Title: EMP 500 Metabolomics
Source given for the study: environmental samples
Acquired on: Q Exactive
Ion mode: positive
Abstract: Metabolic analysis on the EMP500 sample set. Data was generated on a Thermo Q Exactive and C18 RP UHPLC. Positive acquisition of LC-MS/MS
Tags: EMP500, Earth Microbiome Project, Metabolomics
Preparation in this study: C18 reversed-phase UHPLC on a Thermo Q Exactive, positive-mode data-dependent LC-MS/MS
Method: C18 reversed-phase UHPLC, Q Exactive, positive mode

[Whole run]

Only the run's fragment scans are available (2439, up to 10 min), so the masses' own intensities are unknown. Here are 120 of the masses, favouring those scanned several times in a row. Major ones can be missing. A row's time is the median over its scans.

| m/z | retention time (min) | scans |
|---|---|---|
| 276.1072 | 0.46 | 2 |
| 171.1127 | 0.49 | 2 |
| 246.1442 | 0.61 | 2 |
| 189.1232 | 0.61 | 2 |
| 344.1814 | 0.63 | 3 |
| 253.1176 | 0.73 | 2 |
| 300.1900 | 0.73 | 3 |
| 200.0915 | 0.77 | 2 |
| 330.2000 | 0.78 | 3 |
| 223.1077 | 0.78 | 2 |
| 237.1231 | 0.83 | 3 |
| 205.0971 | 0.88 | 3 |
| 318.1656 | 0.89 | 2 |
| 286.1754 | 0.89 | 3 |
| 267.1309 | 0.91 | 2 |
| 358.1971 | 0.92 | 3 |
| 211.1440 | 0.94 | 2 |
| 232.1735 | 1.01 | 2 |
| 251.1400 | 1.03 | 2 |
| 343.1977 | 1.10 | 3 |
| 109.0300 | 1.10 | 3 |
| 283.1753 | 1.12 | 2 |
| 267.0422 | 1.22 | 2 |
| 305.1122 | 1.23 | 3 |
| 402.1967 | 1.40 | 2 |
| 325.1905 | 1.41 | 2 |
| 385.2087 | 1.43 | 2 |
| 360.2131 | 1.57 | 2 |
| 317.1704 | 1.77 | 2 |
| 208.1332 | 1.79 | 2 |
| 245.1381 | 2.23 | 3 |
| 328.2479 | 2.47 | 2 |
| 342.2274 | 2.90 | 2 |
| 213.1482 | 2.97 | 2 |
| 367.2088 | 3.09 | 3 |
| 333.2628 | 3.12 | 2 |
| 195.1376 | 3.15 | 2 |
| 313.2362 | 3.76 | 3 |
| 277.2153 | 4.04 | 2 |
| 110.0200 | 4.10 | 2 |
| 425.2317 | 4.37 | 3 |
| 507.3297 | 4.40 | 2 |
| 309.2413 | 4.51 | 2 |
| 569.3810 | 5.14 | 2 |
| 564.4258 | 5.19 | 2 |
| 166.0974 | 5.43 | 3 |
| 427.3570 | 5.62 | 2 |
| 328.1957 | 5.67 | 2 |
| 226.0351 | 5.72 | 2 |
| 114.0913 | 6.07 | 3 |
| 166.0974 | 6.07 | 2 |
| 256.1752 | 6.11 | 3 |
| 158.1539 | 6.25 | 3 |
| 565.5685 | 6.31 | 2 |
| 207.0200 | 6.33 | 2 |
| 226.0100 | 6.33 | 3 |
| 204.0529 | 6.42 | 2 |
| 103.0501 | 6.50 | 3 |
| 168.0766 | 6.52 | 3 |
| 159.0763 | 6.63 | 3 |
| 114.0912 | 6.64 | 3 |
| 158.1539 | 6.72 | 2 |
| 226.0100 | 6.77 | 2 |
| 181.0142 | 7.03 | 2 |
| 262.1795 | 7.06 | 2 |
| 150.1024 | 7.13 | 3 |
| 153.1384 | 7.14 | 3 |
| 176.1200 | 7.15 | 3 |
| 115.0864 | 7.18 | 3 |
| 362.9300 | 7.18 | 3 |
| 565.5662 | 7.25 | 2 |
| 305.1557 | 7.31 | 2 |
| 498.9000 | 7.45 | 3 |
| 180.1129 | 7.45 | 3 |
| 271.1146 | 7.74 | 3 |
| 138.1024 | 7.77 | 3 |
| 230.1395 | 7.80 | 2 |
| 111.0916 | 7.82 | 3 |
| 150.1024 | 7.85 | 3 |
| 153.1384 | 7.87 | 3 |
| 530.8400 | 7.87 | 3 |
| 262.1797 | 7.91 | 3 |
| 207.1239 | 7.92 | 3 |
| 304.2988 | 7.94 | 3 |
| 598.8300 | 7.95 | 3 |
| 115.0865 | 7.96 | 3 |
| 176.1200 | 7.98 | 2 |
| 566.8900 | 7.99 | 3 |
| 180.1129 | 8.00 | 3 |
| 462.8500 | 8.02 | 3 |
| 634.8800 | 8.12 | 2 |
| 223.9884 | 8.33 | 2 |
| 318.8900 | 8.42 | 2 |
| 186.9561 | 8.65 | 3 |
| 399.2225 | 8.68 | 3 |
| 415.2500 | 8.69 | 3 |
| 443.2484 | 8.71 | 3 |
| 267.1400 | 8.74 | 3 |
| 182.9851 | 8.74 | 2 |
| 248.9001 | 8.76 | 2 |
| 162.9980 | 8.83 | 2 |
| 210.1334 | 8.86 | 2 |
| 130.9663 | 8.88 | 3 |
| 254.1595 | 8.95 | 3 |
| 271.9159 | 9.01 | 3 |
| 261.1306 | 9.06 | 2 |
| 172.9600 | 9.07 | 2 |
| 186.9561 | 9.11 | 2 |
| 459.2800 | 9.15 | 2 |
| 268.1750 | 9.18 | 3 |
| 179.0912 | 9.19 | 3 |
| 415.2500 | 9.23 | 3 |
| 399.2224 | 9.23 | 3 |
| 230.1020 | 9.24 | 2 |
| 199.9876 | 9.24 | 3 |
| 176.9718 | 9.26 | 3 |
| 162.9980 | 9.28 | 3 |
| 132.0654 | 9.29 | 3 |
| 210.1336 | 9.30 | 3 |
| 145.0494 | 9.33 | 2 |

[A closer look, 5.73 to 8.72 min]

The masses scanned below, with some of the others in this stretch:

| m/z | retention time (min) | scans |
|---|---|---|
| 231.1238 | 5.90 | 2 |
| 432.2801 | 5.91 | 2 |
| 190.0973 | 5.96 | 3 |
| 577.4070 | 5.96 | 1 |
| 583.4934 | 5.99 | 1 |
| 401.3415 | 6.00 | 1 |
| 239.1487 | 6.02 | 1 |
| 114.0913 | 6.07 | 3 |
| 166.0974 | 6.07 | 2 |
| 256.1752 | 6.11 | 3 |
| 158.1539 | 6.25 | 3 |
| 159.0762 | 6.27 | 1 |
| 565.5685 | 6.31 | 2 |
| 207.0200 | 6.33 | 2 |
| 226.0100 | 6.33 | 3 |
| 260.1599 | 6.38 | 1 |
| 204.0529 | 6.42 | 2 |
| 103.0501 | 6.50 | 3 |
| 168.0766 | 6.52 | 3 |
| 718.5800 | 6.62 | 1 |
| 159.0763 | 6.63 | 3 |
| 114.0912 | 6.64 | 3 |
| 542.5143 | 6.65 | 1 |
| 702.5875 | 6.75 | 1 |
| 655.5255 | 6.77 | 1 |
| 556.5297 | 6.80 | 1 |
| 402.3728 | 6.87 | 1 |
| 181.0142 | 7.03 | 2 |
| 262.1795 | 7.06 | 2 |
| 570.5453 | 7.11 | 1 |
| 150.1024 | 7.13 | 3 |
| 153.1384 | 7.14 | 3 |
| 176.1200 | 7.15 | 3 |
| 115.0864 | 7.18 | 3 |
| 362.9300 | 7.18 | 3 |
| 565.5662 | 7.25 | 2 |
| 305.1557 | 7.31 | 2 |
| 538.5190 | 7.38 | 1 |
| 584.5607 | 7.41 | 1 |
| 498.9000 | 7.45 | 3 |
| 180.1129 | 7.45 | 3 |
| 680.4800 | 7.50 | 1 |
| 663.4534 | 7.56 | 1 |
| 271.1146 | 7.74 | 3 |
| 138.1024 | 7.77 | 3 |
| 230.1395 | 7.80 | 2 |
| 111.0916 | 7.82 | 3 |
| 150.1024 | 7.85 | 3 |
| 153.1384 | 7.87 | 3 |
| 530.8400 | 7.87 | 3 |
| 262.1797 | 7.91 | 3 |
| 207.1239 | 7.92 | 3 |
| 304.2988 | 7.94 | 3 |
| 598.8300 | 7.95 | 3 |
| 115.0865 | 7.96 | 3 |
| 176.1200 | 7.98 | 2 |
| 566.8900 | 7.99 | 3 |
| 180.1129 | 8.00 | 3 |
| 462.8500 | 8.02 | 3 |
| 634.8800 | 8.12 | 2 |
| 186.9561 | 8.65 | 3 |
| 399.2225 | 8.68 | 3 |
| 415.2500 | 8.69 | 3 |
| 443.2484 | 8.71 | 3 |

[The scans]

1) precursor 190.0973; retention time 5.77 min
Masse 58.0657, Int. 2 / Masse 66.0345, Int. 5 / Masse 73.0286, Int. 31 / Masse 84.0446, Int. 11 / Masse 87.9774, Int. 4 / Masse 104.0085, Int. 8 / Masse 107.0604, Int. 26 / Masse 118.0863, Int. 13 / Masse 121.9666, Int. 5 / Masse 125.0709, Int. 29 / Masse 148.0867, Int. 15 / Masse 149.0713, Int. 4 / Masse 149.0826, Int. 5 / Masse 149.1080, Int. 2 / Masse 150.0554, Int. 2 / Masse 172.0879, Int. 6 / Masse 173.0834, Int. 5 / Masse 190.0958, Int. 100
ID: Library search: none. No formula scored well. Neutral losses: H2O to 172.0879, C2H2O to 148.0867. Small ions: 148.0867 C8H10N3+, 107.0604 C6H7N2+, 84.0446 C4H6NO+, 66.0345 C4H4N+, 58.0657 C3H8N+. Commonly read as 84.0446 (glutamate or glutamine fragment), though other structures fit.

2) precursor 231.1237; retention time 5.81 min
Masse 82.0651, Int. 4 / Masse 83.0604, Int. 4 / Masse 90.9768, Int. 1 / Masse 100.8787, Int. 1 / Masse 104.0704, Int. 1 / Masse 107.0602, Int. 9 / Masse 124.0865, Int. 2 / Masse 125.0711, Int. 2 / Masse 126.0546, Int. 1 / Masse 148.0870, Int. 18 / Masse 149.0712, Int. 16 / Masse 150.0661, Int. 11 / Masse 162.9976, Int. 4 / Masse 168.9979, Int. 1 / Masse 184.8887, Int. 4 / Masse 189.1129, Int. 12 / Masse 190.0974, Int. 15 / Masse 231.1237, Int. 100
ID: Composition C12H15N4O+; not identified further. Confidence 1.00.
Peak assignments: 82.0651 C5H8N+; 83.0604 C4H7N2+; 107.0602 C6H7N2+; 124.0865 C6H10N3+; 125.0711 C6H9N2O+; 148.0870 C8H10N3+ (C4H5NO lost); 149.0712 C8H9N2O+ (C4H6N2 lost); 150.0661 C7H8N3O+ (C5H7N lost); 189.1129 C10H13N4+ (C2H2O lost); 190.0974 C10H12N3O+ (C2H3N lost); 231.1237 precursor

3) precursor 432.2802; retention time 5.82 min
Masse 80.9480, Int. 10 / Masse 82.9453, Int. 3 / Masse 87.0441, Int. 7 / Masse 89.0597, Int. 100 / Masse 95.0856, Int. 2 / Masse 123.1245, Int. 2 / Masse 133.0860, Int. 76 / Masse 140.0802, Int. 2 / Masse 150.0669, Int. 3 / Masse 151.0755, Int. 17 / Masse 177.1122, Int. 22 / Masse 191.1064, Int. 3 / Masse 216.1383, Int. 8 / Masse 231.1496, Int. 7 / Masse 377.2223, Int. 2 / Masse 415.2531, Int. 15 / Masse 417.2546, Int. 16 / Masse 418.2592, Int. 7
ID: Likely Nonaethylene glycol, OCCOCCOCCOCCOCCOCCOCCOCCOCCO (C18H38O10, [M+NH4]+). Confidence 0.84.
Chance of each structure for C18H38O10 [M+NH4]+: Nonaethylene glycol, OCCOCCOCCOCCOCCOCCOCCOCCOCCO: 84%; none of these: 16%
Peak assignments: 87.0441 C4H7O2+; 89.0597 C4H9O2+ (*CCOCCO); 133.0860 C6H13O3+ (*CCOCCOCCO); 151.0755 C9H11O2+; 177.1122 C8H17O4+ (*CCOCCOCCOCCO); 216.1383 C14H18NO+; 415.2531 C18H39O10+ (NH3 lost)

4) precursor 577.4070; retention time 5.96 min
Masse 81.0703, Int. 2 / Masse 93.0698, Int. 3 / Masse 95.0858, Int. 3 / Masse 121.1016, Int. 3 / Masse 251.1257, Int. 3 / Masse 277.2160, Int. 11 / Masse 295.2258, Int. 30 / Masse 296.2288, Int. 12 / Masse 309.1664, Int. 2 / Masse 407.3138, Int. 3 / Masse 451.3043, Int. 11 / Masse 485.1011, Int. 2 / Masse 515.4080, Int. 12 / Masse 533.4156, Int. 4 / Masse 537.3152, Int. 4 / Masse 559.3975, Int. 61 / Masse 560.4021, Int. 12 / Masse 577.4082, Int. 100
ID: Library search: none. Tentative formulas, best first: C32H58NaO7+, score 0.79. Top candidate: [M+Na]+ of C32H58O7. If C32H58NaO7+: fragments: 559.3975 C32H56NaO6+, 533.4156 C31H58NaO5+, 515.4080 C31H56NaO4+, 277.2160 C18H29O2+, 251.1257 C12H20NaO4+, 121.1016 C9H13+, 95.0858 C7H11+, 93.0698 C7H9+. Neutral losses: H2O to 559.3975.

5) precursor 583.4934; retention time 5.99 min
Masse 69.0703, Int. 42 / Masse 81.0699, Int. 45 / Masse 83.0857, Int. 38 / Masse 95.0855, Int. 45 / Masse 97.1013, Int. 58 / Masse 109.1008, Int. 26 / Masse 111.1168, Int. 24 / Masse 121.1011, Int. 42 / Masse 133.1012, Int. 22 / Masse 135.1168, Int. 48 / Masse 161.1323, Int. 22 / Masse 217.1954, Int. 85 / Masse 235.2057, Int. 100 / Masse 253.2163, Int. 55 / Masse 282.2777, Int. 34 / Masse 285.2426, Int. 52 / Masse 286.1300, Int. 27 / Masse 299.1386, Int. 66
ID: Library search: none. No formula scored well. Small ions: 161.1323 C12H17+, 135.1168 C10H15+, 133.1012 C10H13+, 121.1011 C9H13+, 111.1168 C8H15+, 109.1008 C8H13+, 97.1013 C7H13+, 95.0855 C7H11+, 83.0857 C6H11+, 81.0699 C6H9+, 69.0703 C5H9+.

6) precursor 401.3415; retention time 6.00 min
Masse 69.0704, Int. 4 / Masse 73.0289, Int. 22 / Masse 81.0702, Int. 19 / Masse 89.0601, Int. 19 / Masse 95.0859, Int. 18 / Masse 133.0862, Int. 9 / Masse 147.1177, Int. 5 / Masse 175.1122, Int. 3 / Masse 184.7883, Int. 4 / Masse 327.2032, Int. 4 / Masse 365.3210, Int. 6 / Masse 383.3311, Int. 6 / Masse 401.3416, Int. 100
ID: [M+H]+ of C27H44O2; a weak lead is 7-Oxocholesterol, CC(C)CCCC(C)C1CCC2C3C(=O)C=C4CC(O)CCC4(C)C3CCC12C or something close to it. Confidence 0.61.
Peak assignments: 69.0704 C5H9+; 73.0289 C3H5O2+; 81.0702 C6H9+; 95.0859 C7H11+; 147.1177 C11H15+; 175.1122 C12H15O+; 365.3210 C27H41+ (2 H2O lost); 383.3311 C27H43O+ (H2O lost); 401.3416 precursor

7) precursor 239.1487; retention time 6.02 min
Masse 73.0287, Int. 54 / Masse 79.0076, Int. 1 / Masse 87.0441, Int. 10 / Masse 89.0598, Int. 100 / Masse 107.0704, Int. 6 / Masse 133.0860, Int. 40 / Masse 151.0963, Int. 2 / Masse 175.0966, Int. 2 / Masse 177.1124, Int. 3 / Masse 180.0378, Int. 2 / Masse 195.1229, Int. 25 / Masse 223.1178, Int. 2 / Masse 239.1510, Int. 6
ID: Composition C10H23O6+; not identified further. Confidence 1.00.
Peak assignments: 73.0287 C3H5O2+; 87.0441 C4H7O2+; 89.0598 C4H9O2+; 107.0704 C4H11O3+; 133.0860 C6H13O3+; 195.1229 C8H19O5+ (C2H4O lost); 239.1510 precursor

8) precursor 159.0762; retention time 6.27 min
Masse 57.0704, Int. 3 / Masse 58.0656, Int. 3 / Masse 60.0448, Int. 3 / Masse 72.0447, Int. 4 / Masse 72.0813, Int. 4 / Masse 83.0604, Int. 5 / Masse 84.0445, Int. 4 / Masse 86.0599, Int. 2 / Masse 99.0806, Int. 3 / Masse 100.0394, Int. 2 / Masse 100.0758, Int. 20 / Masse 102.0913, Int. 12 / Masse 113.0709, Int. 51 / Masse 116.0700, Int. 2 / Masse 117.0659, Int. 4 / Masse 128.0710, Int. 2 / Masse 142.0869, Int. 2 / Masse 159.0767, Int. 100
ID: Formula C6H10N2O3, ion [M+H]+. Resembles 5-hydroxyectoine (CC1=NC(C(=O)O)C(O)CN1) but not peak for peak; possibly an isomer.
Peak assignments: 60.0448 C2H6NO+ (C4H5NO2 lost); 72.0447 C3H6NO+ (C3H5NO2 lost); 83.0604 C4H7N2+ (C2H4O3 lost); 84.0445 C4H6NO+ (C2H5NO2 lost); 100.0394 C4H6NO2+ (C2H5NO lost); 113.0709 C5H9N2O+ (CH2O2 lost); 117.0659 C4H9N2O2+ (C2H2O lost); 159.0767 precursor

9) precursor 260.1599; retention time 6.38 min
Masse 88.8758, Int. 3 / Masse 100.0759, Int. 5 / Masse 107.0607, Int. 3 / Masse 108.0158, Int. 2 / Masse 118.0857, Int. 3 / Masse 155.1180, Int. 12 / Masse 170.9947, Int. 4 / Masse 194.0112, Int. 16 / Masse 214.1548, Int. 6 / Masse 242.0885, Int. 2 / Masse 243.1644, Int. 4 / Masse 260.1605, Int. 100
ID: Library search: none. No formula scored well. Neutral losses: CH2O2 to 214.1548. Small ions: 155.1180 C8H15N2O+, 118.0857 C5H12NO2+, 100.0759 C5H10NO+.

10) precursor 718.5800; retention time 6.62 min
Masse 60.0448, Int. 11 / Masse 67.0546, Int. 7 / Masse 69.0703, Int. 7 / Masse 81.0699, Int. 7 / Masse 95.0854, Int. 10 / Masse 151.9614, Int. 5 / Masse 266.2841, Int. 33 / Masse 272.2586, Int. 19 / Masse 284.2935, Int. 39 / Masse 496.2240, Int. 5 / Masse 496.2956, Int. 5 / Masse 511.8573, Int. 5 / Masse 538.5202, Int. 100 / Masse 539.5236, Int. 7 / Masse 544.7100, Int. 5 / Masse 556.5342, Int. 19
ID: Ion C40H80NO9+, likely [M+H]+ of C40H79NO9; structure open. Confidence 0.94.
Peak assignments: 60.0448 C2H6NO+; 67.0546 C5H7+; 69.0703 C5H9+; 81.0699 C6H9+; 95.0854 C7H11+; 266.2841 C18H36N+; 272.2586 C16H34NO2+; 284.2935 C18H38NO+; 538.5202 C34H68NO3+

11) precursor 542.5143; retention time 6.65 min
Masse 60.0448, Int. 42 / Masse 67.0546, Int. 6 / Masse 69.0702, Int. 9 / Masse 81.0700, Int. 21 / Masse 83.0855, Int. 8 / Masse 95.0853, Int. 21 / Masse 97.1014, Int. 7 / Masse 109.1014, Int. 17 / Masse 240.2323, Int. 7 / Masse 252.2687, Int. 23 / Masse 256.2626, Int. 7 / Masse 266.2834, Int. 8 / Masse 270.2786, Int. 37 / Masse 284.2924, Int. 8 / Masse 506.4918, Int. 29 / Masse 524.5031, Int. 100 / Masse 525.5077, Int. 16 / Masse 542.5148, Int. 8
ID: Ion C33H68NO4+, likely [M+H]+ of C33H67NO4; structure open. Confidence 0.95.
Peak assignments: 60.0448 C2H6NO+; 67.0546 C5H7+; 69.0702 C5H9+; 81.0700 C6H9+; 83.0855 C6H11+; 95.0853 C7H11+; 97.1014 C7H13+; 109.1014 C8H13+; 240.2323 C15H30NO+; 252.2687 C17H34N+; 256.2626 C16H34NO+; 266.2834 C18H36N+; 270.2786 C17H36NO+; 506.4918 C33H64NO2+ (2 H2O lost); 524.5031 C33H66NO3+ (H2O lost); 542.5148 precursor

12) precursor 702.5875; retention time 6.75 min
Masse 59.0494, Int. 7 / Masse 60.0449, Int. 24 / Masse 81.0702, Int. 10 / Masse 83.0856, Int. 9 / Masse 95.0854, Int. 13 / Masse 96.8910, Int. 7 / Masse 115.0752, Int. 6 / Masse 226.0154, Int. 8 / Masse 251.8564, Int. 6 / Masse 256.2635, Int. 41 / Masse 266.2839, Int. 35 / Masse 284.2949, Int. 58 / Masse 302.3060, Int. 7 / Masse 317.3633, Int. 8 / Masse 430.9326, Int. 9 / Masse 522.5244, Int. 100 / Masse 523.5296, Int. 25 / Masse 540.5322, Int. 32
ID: Ion C40H80NO8+, likely [M+H]+ of C40H79NO8; structure open. Confidence 0.90.
Peak assignments: 59.0494 C3H7O+; 60.0449 C2H6NO+; 81.0702 C6H9+; 83.0856 C6H11+; 95.0854 C7H11+; 115.0752 C6H11O2+; 256.2635 C16H34NO+; 266.2839 C18H36N+; 284.2949 C18H38NO+; 302.3060 C18H40NO2+; 522.5244 C34H68NO2+; 540.5322 C34H70NO3+

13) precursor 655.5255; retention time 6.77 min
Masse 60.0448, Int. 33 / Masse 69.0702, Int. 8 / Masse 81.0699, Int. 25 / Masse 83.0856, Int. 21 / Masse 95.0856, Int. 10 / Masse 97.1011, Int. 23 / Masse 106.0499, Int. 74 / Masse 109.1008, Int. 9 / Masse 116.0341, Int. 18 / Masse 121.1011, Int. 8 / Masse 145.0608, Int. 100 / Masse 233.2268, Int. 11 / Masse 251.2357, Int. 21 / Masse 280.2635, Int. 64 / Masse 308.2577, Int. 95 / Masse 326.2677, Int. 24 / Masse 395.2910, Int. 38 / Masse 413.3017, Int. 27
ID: Ion C37H71N2O7+, likely [M+H]+ of C37H70N2O7; structure open. Confidence 0.99.
Peak assignments: 60.0448 C2H6NO+; 69.0702 C5H9+; 81.0699 C6H9+; 83.0856 C6H11+; 95.0856 C7H11+; 97.1011 C7H13+; 106.0499 C3H8NO3+; 109.1008 C8H13+; 116.0341 C4H6NO3+; 121.1011 C9H13+; 145.0608 C5H9N2O3+; 233.2268 C17H29+; 251.2357 C17H31O+; 280.2635 C18H34NO+; 308.2577 C19H34NO2+; 326.2677 C19H36NO3+; 395.2910 C22H39N2O4+; 413.3017 C22H41N2O5+

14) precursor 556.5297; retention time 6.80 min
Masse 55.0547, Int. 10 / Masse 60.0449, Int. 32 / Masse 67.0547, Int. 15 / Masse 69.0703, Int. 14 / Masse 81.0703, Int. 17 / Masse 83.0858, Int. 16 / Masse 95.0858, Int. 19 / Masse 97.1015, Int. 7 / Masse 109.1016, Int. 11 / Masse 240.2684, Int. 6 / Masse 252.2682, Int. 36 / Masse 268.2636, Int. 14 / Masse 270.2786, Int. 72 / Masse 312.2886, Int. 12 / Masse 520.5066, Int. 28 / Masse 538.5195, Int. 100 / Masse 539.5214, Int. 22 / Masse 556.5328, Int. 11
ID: Ion C34H70NO4+, likely [M+H]+ of C34H69NO4; structure open. Confidence 0.98. Likely class: Sphingolipids.
Peak assignments: 55.0547 C4H7+; 60.0449 C2H6NO+; 67.0547 C5H7+; 69.0703 C5H9+; 81.0703 C6H9+; 83.0858 C6H11+; 95.0858 C7H11+; 97.1015 C7H13+; 109.1016 C8H13+; 240.2684 C16H34N+; 252.2682 C17H34N+; 268.2636 C17H34NO+; 270.2786 C17H36NO+; 312.2886 C19H38NO2+; 520.5066 C34H66NO2+ (2 H2O lost); 538.5195 C34H68NO3+ (H2O lost); 556.5328 precursor

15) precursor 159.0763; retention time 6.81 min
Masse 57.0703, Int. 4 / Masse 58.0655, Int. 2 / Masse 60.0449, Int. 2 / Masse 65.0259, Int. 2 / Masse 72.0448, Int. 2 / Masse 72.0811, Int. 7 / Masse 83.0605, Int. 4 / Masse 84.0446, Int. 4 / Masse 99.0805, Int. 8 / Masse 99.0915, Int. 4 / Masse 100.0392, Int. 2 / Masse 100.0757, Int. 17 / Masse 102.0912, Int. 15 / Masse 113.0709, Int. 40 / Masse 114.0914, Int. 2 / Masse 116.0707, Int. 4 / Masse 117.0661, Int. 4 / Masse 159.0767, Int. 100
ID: [M+H]+ of C6H10N2O3; a weak lead is 5-hydroxyectoine, CC1=NC(C(=O)O)C(O)CN1 or something close to it. Confidence 0.61. Likely class: Carboxylic acids and derivatives.
Chance of each structure for C6H10N2O3 [M+H]+: 5-hydroxyectoine, CC1=NC(C(=O)O)C(O)CN1: 37%; CC(=N)C(=O)NC(C)C(=O)O (in silico): 4%; none of these: 59%
Peak assignments: 57.0703 C4H9+; 58.0655 C3H8N+; 60.0449 C2H6NO+ (C4H5NO2 lost); 72.0448 C3H6NO+ (C3H5NO2 lost); 72.0811 C4H10N+ (C2HNO3 lost); 83.0605 C4H7N2+ (C2H4O3 lost); 84.0446 C4H6NO+ (C2H5NO2 lost); 100.0392 C4H6NO2+ (C2H5NO lost); 100.0757 C5H10NO+ (CHNO2 lost); 113.0709 C5H9N2O+ (CH2O2 lost); 116.0707 C5H10NO2+ (HNCO lost); 117.0661 C4H9N2O2+ (C2H2O lost); 159.0767 precursor

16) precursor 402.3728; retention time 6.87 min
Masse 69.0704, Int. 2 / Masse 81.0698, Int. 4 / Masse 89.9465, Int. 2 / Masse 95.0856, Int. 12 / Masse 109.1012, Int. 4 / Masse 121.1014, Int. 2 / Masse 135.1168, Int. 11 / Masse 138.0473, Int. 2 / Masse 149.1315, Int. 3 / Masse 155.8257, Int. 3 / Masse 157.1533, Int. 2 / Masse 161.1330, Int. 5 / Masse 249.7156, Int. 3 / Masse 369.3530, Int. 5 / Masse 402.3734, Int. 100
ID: Composition C27H48NO+; not identified further. Confidence 0.97.
Peak assignments: 69.0704 C5H9+; 81.0698 C6H9+; 95.0856 C7H11+; 109.1012 C8H13+; 121.1014 C9H13+; 135.1168 C10H15+; 149.1315 C11H17+; 161.1330 C12H17+; 402.3734 precursor

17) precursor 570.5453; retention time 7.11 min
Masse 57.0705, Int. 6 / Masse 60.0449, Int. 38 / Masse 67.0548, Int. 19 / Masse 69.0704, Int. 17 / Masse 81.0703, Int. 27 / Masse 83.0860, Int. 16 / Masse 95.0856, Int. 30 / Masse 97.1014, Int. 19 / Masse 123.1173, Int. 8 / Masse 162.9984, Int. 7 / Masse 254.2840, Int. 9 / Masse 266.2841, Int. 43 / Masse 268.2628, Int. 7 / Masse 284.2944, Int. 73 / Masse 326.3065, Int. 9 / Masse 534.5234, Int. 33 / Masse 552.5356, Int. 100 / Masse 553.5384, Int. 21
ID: Ion C35H72NO4+, likely [M+H]+ of C35H71NO4; structure open. Confidence 0.97. Likely class: Sphingolipids.
Peak assignments: 57.0705 C4H9+; 60.0449 C2H6NO+; 67.0548 C5H7+; 69.0704 C5H9+; 81.0703 C6H9+; 83.0860 C6H11+; 95.0856 C7H11+; 97.1014 C7H13+; 123.1173 C9H15+; 254.2840 C17H36N+; 266.2841 C18H36N+; 268.2628 C17H34NO+; 284.2944 C18H38NO+; 326.3065 C20H40NO2+; 534.5234 C35H68NO2+ (2 H2O lost); 552.5356 C35H70NO3+ (H2O lost)

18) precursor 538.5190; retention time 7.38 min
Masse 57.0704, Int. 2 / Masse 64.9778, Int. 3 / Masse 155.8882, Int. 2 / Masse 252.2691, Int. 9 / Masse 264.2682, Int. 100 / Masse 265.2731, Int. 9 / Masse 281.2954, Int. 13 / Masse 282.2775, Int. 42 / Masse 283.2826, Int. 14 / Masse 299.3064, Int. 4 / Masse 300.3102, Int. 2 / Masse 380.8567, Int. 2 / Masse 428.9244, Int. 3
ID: Fragments are those of a ceramide. Mass fits Cer 18:1;O2/16:0, C34H67NO3, as [M+H]+. Double-bond positions are not determined.
Peak assignments: 252.2691 C17H34N+; 264.2682 C18H34N+; 282.2775 C18H36NO+

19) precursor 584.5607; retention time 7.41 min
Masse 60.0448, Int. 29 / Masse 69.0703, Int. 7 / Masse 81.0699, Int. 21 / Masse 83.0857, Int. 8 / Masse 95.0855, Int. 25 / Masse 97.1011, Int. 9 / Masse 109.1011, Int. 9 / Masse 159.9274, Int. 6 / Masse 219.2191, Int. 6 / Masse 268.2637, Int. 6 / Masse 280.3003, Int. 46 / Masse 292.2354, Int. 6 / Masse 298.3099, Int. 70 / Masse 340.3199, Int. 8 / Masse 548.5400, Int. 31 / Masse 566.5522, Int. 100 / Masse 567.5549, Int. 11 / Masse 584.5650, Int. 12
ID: Ion C36H74NO4+, likely [M+H]+ of C36H73NO4; structure open. Confidence 0.98.
Peak assignments: 60.0448 C2H6NO+; 69.0703 C5H9+; 81.0699 C6H9+; 83.0857 C6H11+; 95.0855 C7H11+; 97.1011 C7H13+; 109.1011 C8H13+; 268.2637 C17H34NO+; 280.3003 C19H38N+; 298.3099 C19H40NO+; 340.3199 C21H42NO2+; 548.5400 C36H70NO2+ (2 H2O lost); 566.5522 C36H72NO3+ (H2O lost); 584.5650 precursor

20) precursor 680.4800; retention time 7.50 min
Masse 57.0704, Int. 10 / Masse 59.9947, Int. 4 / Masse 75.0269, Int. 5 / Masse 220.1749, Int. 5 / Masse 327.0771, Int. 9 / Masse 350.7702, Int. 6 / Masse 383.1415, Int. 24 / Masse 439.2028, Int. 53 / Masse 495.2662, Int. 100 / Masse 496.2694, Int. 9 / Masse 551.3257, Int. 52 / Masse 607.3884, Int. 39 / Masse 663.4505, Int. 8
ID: Composition C42H67NO4P+; not identified further. Confidence 0.94.
Peak assignments: 57.0704 C4H9+; 327.0771 C18H16O4P+; 383.1415 C22H24O4P+; 439.2028 C26H32O4P+; 495.2662 C30H40O4P+; 551.3257 C34H48O4P+; 607.3884 C38H56O4P+ (C4H11N lost); 663.4505 C42H64O4P+ (NH3 lost)

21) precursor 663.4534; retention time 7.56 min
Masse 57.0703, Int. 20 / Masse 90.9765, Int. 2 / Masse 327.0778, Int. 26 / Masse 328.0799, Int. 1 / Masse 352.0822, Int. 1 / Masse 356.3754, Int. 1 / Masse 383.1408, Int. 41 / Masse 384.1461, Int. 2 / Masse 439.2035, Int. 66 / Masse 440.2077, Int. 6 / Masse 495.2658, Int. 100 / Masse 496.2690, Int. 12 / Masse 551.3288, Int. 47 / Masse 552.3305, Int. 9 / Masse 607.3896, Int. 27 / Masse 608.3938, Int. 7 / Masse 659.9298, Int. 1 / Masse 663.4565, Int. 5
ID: Tris(2,4-di-tert-butylphenyl)phosphate, C42H63O4P, [M+H]+, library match (level 2). SMILES CC(C)(C)c1ccc(OP(=O)(Oc2ccc(C(C)(C)C)cc2C(C)(C)C)Oc2ccc(C(C)(C)C)cc2C(C)(C)C)c(C(C)(C)C)c1 Regioisomers cannot be ruled out by MS2.
Peak assignments: 327.0778 C18H16O4P+; 383.1408 C22H24O4P+; 439.2035 C26H32O4P+; 495.2658 C30H40O4P+; 551.3288 C34H48O4P+; 607.3896 C38H56O4P+ (C4H8 lost); 663.4565 precursor

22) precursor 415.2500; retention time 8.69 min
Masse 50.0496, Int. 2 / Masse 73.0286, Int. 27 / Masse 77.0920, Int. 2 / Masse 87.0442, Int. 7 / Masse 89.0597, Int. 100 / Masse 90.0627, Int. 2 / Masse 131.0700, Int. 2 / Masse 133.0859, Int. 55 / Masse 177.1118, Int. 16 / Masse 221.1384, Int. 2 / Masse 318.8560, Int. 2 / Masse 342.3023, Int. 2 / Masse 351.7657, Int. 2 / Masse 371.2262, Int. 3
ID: Tentative composition C18H39O10+. May be an in-source fragment. Confidence 0.81.
Peak assignments: 73.0286 C3H5O2+; 87.0442 C4H7O2+; 89.0597 C4H9O2+; 133.0859 C6H13O3+; 177.1118 C8H17O4+

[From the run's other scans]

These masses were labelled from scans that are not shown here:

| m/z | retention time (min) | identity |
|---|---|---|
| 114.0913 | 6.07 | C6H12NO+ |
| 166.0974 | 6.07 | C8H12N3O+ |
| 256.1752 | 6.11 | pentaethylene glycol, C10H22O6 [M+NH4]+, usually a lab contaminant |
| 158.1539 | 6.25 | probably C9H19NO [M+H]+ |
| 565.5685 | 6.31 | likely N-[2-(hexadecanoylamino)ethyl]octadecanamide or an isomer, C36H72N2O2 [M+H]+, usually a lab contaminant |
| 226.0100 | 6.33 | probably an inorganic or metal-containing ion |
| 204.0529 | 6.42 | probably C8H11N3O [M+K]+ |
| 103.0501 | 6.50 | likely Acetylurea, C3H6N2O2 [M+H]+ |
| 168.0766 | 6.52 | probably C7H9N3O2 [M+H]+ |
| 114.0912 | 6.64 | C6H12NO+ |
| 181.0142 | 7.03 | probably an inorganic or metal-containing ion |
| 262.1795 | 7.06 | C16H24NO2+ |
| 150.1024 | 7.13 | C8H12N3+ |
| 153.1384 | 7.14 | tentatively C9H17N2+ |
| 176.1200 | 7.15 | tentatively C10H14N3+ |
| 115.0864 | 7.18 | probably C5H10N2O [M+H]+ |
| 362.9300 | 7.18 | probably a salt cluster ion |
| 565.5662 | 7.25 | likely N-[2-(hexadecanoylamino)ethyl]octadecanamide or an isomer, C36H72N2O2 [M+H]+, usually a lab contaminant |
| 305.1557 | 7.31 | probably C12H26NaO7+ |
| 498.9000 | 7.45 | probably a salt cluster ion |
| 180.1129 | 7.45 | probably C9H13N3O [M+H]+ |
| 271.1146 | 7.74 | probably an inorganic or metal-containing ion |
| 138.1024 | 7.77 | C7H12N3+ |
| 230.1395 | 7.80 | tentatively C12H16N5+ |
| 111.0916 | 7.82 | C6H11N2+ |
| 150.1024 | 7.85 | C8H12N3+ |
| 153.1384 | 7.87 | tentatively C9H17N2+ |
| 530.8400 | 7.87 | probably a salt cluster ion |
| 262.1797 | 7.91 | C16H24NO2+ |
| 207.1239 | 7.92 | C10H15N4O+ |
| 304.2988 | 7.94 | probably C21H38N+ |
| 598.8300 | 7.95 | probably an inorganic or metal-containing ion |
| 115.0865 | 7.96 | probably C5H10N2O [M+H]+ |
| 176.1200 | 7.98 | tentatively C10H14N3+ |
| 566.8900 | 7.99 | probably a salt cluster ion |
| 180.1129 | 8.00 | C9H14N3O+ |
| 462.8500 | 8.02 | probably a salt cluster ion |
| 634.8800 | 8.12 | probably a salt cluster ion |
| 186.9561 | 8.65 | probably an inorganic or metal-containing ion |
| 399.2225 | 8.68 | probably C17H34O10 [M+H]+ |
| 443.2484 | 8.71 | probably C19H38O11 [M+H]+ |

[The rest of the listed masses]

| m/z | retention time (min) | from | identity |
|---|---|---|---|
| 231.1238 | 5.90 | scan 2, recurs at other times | C12H15N4O+ (perhaps background, or a peak's tail) |
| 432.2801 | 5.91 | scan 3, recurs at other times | likely Nonaethylene glycol, C18H38O10 [M+NH4]+, usually a lab contaminant (perhaps background, or a peak's tail) |
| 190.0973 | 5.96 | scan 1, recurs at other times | unknown (perhaps background, or a peak's tail) |
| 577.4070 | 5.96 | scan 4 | unknown |
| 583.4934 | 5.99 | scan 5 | unknown |
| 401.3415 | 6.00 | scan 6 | tentatively 7-Oxocholesterol or an isomer, C27H44O2 [M+H]+ |
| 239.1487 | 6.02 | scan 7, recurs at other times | C10H23O6+ (perhaps background, or a peak's tail) |
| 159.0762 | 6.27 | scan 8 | tentatively 5-hydroxyectoine or an isomer, C6H10N2O3 [M+H]+ |
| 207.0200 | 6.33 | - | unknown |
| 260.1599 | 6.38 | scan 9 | unknown |
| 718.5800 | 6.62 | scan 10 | probably C40H79NO9 [M+H]+ |
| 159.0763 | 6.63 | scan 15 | tentatively 5-hydroxyectoine or an isomer, C6H10N2O3 [M+H]+ |
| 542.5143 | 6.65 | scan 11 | probably C33H67NO4 [M+H]+ |
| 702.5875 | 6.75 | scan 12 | probably C40H79NO8 [M+H]+ |
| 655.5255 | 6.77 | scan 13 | probably C37H70N2O7 [M+H]+ |
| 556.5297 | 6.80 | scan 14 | probably C34H69NO4 [M+H]+ |
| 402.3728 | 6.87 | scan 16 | C27H48NO+ |
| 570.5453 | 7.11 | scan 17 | probably C35H71NO4 [M+H]+ |
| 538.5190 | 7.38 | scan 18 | Cer 18:1;O2/16:0, C34H67NO3 [M+H]+ |
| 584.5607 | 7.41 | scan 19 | probably C36H73NO4 [M+H]+ |
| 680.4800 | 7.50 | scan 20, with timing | probably [M+NH4]+ of the molecule that gives 663.4534 (putatively Tris(2,4-di-tert-butylphenyl)phosphate), usually a lab contaminant |
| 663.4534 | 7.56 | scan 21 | putatively Tris(2,4-di-tert-butylphenyl)phosphate, C42H63O4P [M+H]+, usually a lab contaminant |
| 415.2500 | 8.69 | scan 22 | tentatively C18H39O10+ |

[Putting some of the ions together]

- At 7.56 min, 2 masses probably come from one molecule, putatively Tris(2,4-di-tert-butylphenyl)phosphate (C42H63O4P), usually a lab contaminant: 663.4534 [M+H]+ and 680.4800 [M+NH4]+.